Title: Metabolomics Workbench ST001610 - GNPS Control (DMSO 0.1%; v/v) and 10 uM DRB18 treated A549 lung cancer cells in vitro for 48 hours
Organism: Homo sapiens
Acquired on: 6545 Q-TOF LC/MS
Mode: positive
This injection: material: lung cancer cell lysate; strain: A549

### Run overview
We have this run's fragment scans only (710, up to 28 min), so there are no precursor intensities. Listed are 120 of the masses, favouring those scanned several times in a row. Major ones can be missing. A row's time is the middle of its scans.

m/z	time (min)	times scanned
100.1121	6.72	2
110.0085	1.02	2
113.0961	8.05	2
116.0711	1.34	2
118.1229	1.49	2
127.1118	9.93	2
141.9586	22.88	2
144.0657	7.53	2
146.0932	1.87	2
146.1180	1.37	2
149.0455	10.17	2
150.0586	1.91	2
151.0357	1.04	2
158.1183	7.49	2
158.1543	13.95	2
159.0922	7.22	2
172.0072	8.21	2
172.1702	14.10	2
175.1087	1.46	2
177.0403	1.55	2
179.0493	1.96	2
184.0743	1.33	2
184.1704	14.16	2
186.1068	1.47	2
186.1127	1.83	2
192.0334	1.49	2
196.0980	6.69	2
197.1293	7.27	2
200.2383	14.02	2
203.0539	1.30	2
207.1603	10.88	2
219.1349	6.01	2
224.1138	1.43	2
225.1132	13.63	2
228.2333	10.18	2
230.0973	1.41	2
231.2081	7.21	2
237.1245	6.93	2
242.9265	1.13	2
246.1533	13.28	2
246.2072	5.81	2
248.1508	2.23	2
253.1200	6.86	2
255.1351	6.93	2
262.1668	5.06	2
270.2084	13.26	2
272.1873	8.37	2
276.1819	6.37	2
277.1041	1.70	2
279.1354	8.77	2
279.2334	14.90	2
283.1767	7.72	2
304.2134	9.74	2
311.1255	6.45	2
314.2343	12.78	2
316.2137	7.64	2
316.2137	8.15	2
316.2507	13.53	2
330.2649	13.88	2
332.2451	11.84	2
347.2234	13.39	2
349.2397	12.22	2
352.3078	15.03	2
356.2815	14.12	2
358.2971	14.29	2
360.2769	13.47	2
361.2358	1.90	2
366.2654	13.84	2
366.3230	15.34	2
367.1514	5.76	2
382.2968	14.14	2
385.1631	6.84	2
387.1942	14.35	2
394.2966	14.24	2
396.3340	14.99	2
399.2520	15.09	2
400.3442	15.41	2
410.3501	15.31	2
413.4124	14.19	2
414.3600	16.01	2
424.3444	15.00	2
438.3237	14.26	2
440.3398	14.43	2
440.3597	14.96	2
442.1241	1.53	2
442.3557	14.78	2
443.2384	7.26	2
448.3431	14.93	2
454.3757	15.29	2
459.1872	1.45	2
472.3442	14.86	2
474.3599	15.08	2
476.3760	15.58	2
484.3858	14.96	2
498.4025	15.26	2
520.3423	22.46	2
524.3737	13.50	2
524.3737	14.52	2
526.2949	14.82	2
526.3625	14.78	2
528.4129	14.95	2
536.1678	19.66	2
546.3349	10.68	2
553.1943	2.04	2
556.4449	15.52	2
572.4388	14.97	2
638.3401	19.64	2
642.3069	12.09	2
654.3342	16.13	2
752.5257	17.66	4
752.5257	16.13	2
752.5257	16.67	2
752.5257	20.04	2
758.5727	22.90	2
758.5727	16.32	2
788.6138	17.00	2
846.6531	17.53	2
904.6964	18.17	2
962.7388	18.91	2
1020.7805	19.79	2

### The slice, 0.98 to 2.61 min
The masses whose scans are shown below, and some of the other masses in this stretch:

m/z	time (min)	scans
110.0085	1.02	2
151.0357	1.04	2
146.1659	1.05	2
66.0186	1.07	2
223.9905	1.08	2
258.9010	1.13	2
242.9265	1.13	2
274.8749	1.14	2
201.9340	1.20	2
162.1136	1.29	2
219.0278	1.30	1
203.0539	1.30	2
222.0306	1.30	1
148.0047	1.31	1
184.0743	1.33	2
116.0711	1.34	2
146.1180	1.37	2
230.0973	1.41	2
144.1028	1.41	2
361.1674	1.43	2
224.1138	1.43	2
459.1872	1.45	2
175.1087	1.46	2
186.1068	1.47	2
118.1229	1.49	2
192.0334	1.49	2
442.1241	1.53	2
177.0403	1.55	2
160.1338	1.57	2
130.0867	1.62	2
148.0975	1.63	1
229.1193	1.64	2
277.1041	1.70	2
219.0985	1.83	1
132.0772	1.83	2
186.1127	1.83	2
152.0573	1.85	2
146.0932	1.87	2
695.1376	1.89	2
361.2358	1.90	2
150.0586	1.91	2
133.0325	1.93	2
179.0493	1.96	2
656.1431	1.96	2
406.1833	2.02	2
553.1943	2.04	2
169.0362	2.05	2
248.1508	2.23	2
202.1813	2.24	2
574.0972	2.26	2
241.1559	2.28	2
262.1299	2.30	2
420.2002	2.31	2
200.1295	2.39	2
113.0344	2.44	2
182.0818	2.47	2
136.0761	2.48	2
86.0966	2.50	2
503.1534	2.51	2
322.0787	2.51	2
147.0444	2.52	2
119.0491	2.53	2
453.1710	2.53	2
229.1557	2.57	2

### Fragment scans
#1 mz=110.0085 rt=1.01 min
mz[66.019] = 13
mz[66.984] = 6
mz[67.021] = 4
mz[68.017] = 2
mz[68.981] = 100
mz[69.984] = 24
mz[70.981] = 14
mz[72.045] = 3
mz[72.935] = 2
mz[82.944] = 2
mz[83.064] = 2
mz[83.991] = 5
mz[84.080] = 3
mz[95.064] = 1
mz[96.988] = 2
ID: Likely inorganic or metal-containing ion.

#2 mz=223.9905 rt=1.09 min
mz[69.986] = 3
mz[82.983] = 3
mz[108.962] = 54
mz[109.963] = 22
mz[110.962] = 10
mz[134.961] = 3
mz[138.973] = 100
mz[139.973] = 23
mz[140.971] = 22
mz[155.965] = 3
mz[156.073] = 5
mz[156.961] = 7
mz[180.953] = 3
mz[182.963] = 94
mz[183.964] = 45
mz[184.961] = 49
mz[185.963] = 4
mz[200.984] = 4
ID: Likely inorganic or metal-containing ion.

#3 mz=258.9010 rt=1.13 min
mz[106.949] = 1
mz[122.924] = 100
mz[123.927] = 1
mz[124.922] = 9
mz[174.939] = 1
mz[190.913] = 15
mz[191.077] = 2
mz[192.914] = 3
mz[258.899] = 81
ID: Likely inorganic or metal-containing ion.

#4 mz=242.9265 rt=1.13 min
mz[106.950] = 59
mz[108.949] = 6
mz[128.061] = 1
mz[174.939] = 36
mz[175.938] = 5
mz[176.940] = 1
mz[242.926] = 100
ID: Likely inorganic or metal-containing ion.

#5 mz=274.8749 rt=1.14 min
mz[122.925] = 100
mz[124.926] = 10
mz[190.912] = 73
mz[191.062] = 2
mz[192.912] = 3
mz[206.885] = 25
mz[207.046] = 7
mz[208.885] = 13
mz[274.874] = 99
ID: Likely inorganic or metal-containing ion.

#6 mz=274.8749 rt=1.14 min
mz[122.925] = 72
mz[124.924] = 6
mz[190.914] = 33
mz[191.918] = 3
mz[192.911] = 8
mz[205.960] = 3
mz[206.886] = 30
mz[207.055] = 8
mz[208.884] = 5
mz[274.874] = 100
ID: Likely inorganic or metal-containing ion.

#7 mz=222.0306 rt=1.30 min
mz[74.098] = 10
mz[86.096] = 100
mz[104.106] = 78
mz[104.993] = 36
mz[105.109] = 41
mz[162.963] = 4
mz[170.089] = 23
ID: [M+K]+ of C5H14NO4P, probably Phosphocholine, C[N+](C)(C)CCOP(=O)([O-])O. A better scan would help confirm this.
Structure candidates for C5H14NO4P [M+K]+, most likely first: Phosphocholine, C[N+](C)(C)CCOP(=O)([O-])O 0.76 | none of these 0.24
Peaks: 86.096: C5H12N+ (loss of H2KO4P) | 104.106: C5H14NO+ choline

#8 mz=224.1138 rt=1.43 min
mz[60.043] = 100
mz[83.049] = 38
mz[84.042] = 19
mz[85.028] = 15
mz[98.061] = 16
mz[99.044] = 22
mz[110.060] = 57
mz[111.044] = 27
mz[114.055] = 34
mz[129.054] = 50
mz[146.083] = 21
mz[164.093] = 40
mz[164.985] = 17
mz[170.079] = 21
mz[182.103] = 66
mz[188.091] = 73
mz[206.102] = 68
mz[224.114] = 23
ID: C8H18NO6+; most likely C8H17NO6 as [M+H]+. No structure assigned.
Structure candidates for C8H17NO6 [M+H]+, most likely first: N-(1,3,4,5,6-pentahydroxyhexan-2-yl)acetamide, CC(=O)NC(CO)C(O)C(O)C(O)CO 0.45 | N-[(2S,3R,4R,5R)-2,3,4,5,6-pentahydroxyhexyl]acetamide, CC(=O)NCC(O)C(O)C(O)C(O)CO 0.10 | CC(=O)NC(CO)C(O)C(CO)OCO 0.04 | none of these 0.41
Peaks: 83.049: C5H7O+ | 85.028: C4H5O2+ | 99.044: C5H7O2+ | 110.060: C6H8NO+ | 111.044: C6H7O2+ | 114.055: C5H8NO2+ | 129.054: C6H9O3+ | 164.093: C6H14NO4+ (loss of C2H4O2) | 182.103: C6H16NO5+ (loss of C2H2O) | 188.091: C8H14NO4+ (loss of 2 H2O) | 206.102: C8H16NO5+ (loss of H2O) | 224.114: C8H18NO6+ precursor

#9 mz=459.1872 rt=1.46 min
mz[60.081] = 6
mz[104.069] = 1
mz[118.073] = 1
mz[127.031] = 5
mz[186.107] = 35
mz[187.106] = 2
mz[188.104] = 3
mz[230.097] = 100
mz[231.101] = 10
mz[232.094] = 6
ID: Tentatively Ergothioneine, C[N+](C)(C)C(Cc1cnc([S-])[nH]1)C(=O)O (C9H15N3O2S, [2M+H]+). This ion alone may not settle the call.
Peaks: 60.081: C3H10N+ | 186.107: C8H16N3S+ | 232.094: C9H18N3S2+

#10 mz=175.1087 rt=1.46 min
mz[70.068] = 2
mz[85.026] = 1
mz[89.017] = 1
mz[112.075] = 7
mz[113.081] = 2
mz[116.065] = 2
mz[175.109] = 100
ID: The ion is C7H15N2O3+. A better scan would help confirm this.

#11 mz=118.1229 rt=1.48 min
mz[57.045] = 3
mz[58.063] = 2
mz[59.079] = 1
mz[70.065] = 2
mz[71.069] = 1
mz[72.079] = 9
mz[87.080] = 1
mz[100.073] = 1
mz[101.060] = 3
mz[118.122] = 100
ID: C6H16NO+; most likely C6H15NO as [M+H]+. No structure assigned.

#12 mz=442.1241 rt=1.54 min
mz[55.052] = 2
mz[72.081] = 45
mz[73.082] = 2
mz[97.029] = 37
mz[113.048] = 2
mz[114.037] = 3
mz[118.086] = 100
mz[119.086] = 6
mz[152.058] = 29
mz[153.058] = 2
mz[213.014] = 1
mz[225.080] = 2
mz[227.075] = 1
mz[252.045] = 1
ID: Formula candidates: C14H25N3O11P+, score 0.19. Fragments with one fitting formula: 119.086 C9H11+, 118.086 C5H12NO2+, 72.081 C4H10N+.

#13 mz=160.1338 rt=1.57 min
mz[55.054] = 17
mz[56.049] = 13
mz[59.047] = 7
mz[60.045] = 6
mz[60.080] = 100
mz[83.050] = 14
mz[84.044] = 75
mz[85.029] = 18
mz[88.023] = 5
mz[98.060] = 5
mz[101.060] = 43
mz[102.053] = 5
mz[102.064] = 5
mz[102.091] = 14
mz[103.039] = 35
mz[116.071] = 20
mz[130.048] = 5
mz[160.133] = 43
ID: Tentatively (2-hydroxy-4-oxopentyl)-trimethylazanium, CC(=O)CC(O)C[N+](C)(C)C (C8H18NO2, [M]+). Class: Organonitrogen compounds.
Structure candidates, most likely first: (2-hydroxy-4-oxopentyl)-trimethylazanium, CC(=O)CC(O)C[N+](C)(C)C as [M]+ 0.54 | 4-aminovaleric acid betaine, CC(CCC(=O)[O-])[N+](C)(C)C as [M+H]+ 0.04 | none of these 0.42
Peaks: 55.054: C4H7+ (loss of C4H11NO2) | 56.049: C3H6N+ (loss of C5H12O2) | 60.045: C2H6NO+ (loss of C6H12O) | 60.080: C3H10N+ (loss of C5H8O2) | 83.050: C5H7O+ | 84.044: C4H6NO+ | 85.029: C4H5O2+ | 98.060: C5H8NO+ | 101.060: C5H9O2+ (loss of C3H9N) | 102.091: C5H12NO+ (loss of C3H6O) | 116.071: C5H10NO2+ (loss of C3H8) | 160.133: C8H18NO2+ precursor

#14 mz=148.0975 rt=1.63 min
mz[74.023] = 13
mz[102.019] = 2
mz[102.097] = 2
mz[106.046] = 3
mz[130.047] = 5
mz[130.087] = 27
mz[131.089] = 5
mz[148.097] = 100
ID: The ion is C6H14NO3+. Class: Carboxylic acids and derivatives. A better scan would help confirm this.
Peaks: 74.023: C2H4NO2+ (loss of C4H10O) | 130.087: C6H12NO2+ (loss of H2O) | 148.097: C6H14NO3+ precursor

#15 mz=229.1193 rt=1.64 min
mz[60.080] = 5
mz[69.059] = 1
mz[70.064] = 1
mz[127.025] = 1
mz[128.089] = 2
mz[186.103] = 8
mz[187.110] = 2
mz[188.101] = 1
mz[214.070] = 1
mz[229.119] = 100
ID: Fragments with one fitting formula: 70.064 C4H8N+, 60.080 C3H10N+. Often a marker: 70.064 (proline immonium); isomers are possible.

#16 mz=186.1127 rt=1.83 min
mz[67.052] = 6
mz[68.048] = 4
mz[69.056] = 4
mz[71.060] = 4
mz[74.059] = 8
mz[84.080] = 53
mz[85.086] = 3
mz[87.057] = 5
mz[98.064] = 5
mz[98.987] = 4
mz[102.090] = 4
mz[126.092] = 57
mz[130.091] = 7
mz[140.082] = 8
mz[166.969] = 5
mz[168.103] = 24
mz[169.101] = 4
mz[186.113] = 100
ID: C9H16NO3+; most likely C9H15NO3 as [M+H]+. No structure assigned. A better scan would help confirm this.
Peaks: 74.059: C3H8NO+ (loss of C6H8O2) | 84.080: C5H10N+ (loss of C4H6O3) | 126.092: C7H12NO+ (loss of C2H4O2) | 186.113: C9H16NO3+ precursor

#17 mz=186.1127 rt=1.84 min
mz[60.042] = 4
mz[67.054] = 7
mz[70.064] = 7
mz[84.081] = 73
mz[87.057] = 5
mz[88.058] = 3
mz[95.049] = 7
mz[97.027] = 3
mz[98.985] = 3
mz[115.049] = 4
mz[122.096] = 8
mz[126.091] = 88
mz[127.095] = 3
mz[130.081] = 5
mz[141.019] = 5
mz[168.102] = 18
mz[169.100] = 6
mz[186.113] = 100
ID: C9H16NO3+; most likely C9H15NO3 as [M+H]+. No structure assigned.
Peaks: 67.054: C5H7+ (loss of C4H9NO3) | 70.064: C4H8N+ (loss of C5H8O3) | 84.081: C5H10N+ (loss of C4H6O3) | 95.049: C6H7O+ (loss of C3H9NO2) | 122.096: C8H12N+ (loss of CH2O2 + H2O) | 126.091: C7H12NO+ (loss of C2H4O2) | 168.102: C9H14NO2+ (loss of H2O) | 186.113: C9H16NO3+ precursor

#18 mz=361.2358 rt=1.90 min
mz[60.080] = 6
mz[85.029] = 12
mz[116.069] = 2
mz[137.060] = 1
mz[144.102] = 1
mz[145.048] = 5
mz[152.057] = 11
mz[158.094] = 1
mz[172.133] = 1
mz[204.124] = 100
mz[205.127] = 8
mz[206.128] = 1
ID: Formula candidates: C17H33N2O6+, score 0.35. Fragments with one fitting formula: 85.029 C4H5O2+, 60.080 C3H10N+.

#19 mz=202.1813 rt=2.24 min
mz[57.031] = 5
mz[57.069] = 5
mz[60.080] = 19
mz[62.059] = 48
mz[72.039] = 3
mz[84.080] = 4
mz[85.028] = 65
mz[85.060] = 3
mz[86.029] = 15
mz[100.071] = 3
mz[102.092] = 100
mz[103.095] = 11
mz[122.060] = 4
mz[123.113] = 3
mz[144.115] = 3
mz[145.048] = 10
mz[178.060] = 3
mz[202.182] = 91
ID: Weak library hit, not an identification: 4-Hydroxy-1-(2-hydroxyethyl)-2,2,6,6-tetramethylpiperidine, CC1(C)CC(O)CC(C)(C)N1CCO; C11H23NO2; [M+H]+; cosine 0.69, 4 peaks. Formula candidates: C11H24NO2+, score 0.63. The first would be C11H23NO2 as [M+H]+. Assuming C11H24NO2+: assigned ions: 102.092 C5H12NO+, 85.028 C4H5O2+, 84.080 C5H10N+, 62.059 C2H8NO+, 60.080 C3H10N+, 57.069 C4H9+.

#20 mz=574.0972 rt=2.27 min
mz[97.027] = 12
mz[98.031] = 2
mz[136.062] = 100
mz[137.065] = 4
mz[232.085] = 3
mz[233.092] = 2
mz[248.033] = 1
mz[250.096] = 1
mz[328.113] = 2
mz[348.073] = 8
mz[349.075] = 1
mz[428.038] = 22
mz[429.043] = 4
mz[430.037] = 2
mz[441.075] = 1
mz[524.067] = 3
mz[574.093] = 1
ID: C16H26N5O14P2+; most likely C16H25N5O14P2 as [M+H]+. No structure assigned.
Structure candidates for C16H25N5O14P2 [M+H]+, most likely first: CC1OC(OP(=O)(O)OP(=O)(O)OCC2OC(n3cnc4c(N)ncnc43)C(O)C2O)C(O)C(O)C1O 0.17 | CC(OP(=O)(OCC1OC(n2cnc3c(N)ncnc32)C(O)C1O)OP(=O)(O)O)C(O)C(O)C(O)C=O 0.04 | none of these 0.79
Peaks: 428.038: C10H16N5O10P2+ (loss of C6H10O4) | 574.093: C16H26N5O14P2+ precursor

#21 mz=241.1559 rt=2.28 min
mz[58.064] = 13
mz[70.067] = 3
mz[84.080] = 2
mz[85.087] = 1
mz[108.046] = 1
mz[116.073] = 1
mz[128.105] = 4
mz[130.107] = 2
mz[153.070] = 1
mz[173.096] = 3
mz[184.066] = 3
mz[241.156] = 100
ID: Ion formula probably C12H21N2O3+. A better scan would help confirm this.

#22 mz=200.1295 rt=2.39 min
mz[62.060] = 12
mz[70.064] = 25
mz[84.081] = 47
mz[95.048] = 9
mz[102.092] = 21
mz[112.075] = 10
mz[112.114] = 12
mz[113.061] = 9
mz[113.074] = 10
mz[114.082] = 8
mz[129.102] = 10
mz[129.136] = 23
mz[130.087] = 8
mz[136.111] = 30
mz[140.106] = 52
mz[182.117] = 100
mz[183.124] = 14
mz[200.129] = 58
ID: C10H18NO3+; most likely C10H17NO3 as [M+H]+. No structure assigned. A better scan would help confirm this.
Structure candidates for C10H17NO3 [M+H]+, most likely first: 2-[1-(2-methylpropanoyl)pyrrolidin-2-yl]acetic acid, CC(C)C(=O)N1CCCC1CC(=O)O 0.21 | none of these 0.79
Peaks: 62.060: C2H8NO+ (loss of C8H10O2) | 70.064: C4H8N+ (loss of C6H10O3) | 84.081: C5H10N+ (loss of C5H8O3) | 95.048: C6H7O+ (loss of C4H11NO2) | 102.092: C5H12NO+ (loss of C5H6O2) | 112.075: C6H10NO+ (loss of C4H8O2) | 130.087: C6H12NO2+ (loss of C4H6O) | 136.111: C9H14N+ (loss of CH2O2 + H2O) | 140.106: C8H14NO+ (loss of C2H4O2) | 182.117: C10H16NO2+ (loss of H2O) | 200.129: C10H18NO3+ precursor

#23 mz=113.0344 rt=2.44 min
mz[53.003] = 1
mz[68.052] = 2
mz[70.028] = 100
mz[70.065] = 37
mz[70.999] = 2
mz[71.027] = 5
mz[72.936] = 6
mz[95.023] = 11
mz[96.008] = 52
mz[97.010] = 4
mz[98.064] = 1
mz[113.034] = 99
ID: [M+H]+ of C4H4N2O2, probably Uracil, O=c1cc[nH]c(=O)[nH]1. Class: Diazines.
Structure candidates for C4H4N2O2 [M+H]+, most likely first: Uracil, O=c1cc[nH]c(=O)[nH]1 0.76 | none of these 0.24
Peaks: 70.028: C3H4NO+ (loss of HNCO) | 95.023: C4H3N2O+ (loss of H2O) | 96.008: C4H2NO2+ (loss of NH3) | 113.034: C4H5N2O2+ precursor

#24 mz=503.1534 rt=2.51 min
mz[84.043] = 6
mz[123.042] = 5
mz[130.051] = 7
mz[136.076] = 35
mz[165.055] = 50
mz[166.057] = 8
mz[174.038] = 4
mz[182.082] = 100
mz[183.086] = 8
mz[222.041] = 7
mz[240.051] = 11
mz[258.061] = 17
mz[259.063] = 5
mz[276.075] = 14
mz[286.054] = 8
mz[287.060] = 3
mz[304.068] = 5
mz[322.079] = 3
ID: Ion formula probably C20H27N2O13+.
Structure candidates for C20H26N2O13 [M+H]+, most likely first: O=C(O)CCC(NC(=O)C(O)C(O)C(O)C(O)C(=O)O)C(=O)NC(Cc1ccc(O)cc1)C(=O)O (in silico) 0.13 | none of these 0.87
Peaks: 136.076: C8H10NO+ | 165.055: C9H9O3+ | 182.082: C9H12NO3+ | 222.041: C10H8NO5+ | 240.051: C10H10NO6+ | 258.061: C10H12NO7+ | 276.075: C13H12N2O5+• | 286.054: C11H12NO8+ | 304.068: C11H14NO9+ (loss of C9H13NO4)

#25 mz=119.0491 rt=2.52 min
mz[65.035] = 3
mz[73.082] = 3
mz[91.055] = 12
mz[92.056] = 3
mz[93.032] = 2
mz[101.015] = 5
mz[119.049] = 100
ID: Ion formula probably C8H7O+. A better scan would help confirm this.

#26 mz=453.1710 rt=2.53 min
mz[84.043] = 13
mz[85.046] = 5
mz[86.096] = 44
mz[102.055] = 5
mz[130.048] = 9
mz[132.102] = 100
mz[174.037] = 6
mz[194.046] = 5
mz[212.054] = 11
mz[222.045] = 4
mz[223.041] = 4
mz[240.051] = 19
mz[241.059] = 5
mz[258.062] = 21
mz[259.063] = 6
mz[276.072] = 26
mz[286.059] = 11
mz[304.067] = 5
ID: Ion formula probably C17H29N2O12+. Class: Carboxylic acids and derivatives.
Peaks: 86.096: C5H12N+ | 102.055: C4H8NO2+ | 132.102: C6H14NO2+ | 194.046: C9H8NO4+ | 212.054: C9H10NO5+ | 240.051: C10H10NO6+ | 241.059: C13H9N2O3+ | 258.062: C10H12NO7+ (loss of C7H17NO5) | 276.072: C10H14NO8+ (loss of C7H15NO4) | 304.067: C11H14NO9+ (loss of C6H15NO3)

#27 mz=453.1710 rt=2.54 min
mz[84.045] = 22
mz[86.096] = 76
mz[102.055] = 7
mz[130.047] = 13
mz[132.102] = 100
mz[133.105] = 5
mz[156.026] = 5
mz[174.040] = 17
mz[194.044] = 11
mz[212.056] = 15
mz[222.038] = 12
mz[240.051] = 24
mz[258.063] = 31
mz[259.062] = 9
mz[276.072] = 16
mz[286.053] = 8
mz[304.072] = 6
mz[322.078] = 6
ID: Ion formula probably C17H29N2O12+. Class: Carboxylic acids and derivatives.
Peaks: 84.045: C4H6NO+ | 86.096: C5H12N+ | 102.055: C4H8NO2+ | 132.102: C6H14NO2+ | 174.040: C6H8NO5+ | 194.044: C9H8NO4+ | 212.056: C9H10NO5+ | 240.051: C10H10NO6+ | 258.063: C10H12NO7+ (loss of C7H17NO5) | 276.072: C10H14NO8+ (loss of C7H15NO4) | 322.078: C11H16NO10+ (loss of C6H13NO2)

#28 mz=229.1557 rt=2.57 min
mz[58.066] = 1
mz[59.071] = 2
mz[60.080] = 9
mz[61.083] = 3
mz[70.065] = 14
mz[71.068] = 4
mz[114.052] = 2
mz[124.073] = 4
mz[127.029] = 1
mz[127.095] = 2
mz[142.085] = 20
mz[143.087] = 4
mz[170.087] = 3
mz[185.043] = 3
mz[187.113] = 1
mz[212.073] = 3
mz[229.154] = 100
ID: Ion formula probably C11H21N2O3+. The call may need more than this one scan.
Structure candidates for C11H20N2O3 [M]+, most likely first: Tmap, CC(C(=O)N1CCCC1C(=O)[O-])[N+](C)(C)C 0.49 | none of these 0.51
Peaks: 60.080: C3H10N+ (loss of C8H11NO3) | 70.065: C4H8N+ (loss of C7H13NO3) | 142.085: C7H12NO2+ (loss of C4H9NO) | 229.154: C11H21N2O3+ precursor

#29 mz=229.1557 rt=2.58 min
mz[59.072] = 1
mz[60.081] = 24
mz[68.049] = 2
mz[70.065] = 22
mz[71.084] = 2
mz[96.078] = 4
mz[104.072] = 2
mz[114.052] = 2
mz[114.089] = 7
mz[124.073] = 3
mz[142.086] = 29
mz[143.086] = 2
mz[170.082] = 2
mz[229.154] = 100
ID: Tentatively Tmap, CC(C(=O)N1CCCC1C(=O)[O-])[N+](C)(C)C (C11H21N2O3, [M]+). Class: Carboxylic acids and derivatives.
Structure candidates for C11H20N2O3 [M]+, most likely first: Tmap, CC(C(=O)N1CCCC1C(=O)[O-])[N+](C)(C)C 0.68 | none of these 0.32
Peaks: 60.081: C3H10N+ (loss of C8H11NO3) | 68.049: C4H6N+ (loss of C7H15NO3) | 70.065: C4H8N+ (loss of C7H13NO3) | 142.086: C7H12NO2+ (loss of C4H9NO) | 170.082: C8H12NO3+ (loss of C3H9N) | 229.154: C11H21N2O3+ precursor

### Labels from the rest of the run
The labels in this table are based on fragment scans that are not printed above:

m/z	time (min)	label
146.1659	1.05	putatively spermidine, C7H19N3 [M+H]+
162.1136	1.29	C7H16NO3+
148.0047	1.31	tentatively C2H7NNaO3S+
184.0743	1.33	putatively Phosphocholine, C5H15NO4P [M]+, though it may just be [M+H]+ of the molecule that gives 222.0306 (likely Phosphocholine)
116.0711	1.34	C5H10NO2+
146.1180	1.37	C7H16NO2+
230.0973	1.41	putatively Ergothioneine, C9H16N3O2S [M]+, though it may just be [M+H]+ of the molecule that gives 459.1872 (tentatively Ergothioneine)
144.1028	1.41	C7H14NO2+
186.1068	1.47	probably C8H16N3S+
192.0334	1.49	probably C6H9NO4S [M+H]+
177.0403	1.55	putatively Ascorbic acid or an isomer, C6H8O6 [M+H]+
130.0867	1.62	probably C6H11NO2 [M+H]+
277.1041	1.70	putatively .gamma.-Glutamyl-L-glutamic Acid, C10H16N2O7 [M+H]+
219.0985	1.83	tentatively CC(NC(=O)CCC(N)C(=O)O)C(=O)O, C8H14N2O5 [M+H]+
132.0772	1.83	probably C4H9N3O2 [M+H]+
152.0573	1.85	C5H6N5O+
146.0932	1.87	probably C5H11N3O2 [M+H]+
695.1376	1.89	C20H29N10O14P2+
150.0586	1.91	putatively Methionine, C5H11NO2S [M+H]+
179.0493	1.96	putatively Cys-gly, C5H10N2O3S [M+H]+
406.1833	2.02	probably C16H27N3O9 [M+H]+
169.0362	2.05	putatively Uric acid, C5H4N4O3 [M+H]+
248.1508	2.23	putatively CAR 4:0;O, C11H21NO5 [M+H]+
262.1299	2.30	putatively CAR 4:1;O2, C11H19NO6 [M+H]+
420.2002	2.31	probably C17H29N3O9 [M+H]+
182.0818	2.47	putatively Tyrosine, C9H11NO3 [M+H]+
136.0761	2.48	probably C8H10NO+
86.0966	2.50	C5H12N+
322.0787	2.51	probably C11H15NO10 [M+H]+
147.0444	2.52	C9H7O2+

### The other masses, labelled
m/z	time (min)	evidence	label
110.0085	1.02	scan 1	probably an inorganic or metal-containing ion
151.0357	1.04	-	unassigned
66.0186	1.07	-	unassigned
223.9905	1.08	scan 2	probably an inorganic or metal-containing ion
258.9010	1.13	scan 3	probably an inorganic or metal-containing ion
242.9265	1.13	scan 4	probably an inorganic or metal-containing ion
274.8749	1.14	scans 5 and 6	probably an inorganic or metal-containing ion
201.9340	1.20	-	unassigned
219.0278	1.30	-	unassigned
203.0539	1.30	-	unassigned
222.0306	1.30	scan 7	likely Phosphocholine, C5H14NO4P [M+K]+
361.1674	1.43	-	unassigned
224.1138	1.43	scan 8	probably C8H17NO6 [M+H]+
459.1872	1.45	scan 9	tentatively Ergothioneine, C9H15N3O2S [2M+H]+
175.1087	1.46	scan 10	probably C7H15N2O3+
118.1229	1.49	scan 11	probably C6H15NO [M+H]+
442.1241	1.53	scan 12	unassigned
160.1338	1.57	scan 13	tentatively (2-hydroxy-4-oxopentyl)-trimethylazanium, C8H18NO2 [M]+
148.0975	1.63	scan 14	probably C6H14NO3+
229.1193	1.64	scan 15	unassigned
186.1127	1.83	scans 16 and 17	probably C9H15NO3 [M+H]+
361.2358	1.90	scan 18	unassigned
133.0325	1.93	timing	probably [M+H-NH3]+ of the molecule that gives 150.0586 (putatively Methionine)
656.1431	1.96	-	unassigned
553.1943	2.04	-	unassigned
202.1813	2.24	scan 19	unassigned
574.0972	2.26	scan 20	probably C16H25N5O14P2 [M+H]+
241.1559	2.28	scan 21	tentatively C12H21N2O3+
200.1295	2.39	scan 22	probably C10H17NO3 [M+H]+
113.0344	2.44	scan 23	likely Uracil, C4H4N2O2 [M+H]+
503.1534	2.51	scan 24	tentatively C20H27N2O13+
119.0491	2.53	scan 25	tentatively C8H7O+
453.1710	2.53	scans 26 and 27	tentatively C17H29N2O12+
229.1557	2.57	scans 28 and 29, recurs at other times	tentatively Tmap, C11H21N2O3 [M]+ (perhaps background, or a peak's tail)

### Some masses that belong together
- At 1.91 min, 2 masses probably come from one molecule, putatively Methionine (C5H11NO2S): 150.0586 [M+H]+ and 133.0325 [M+H-NH3]+.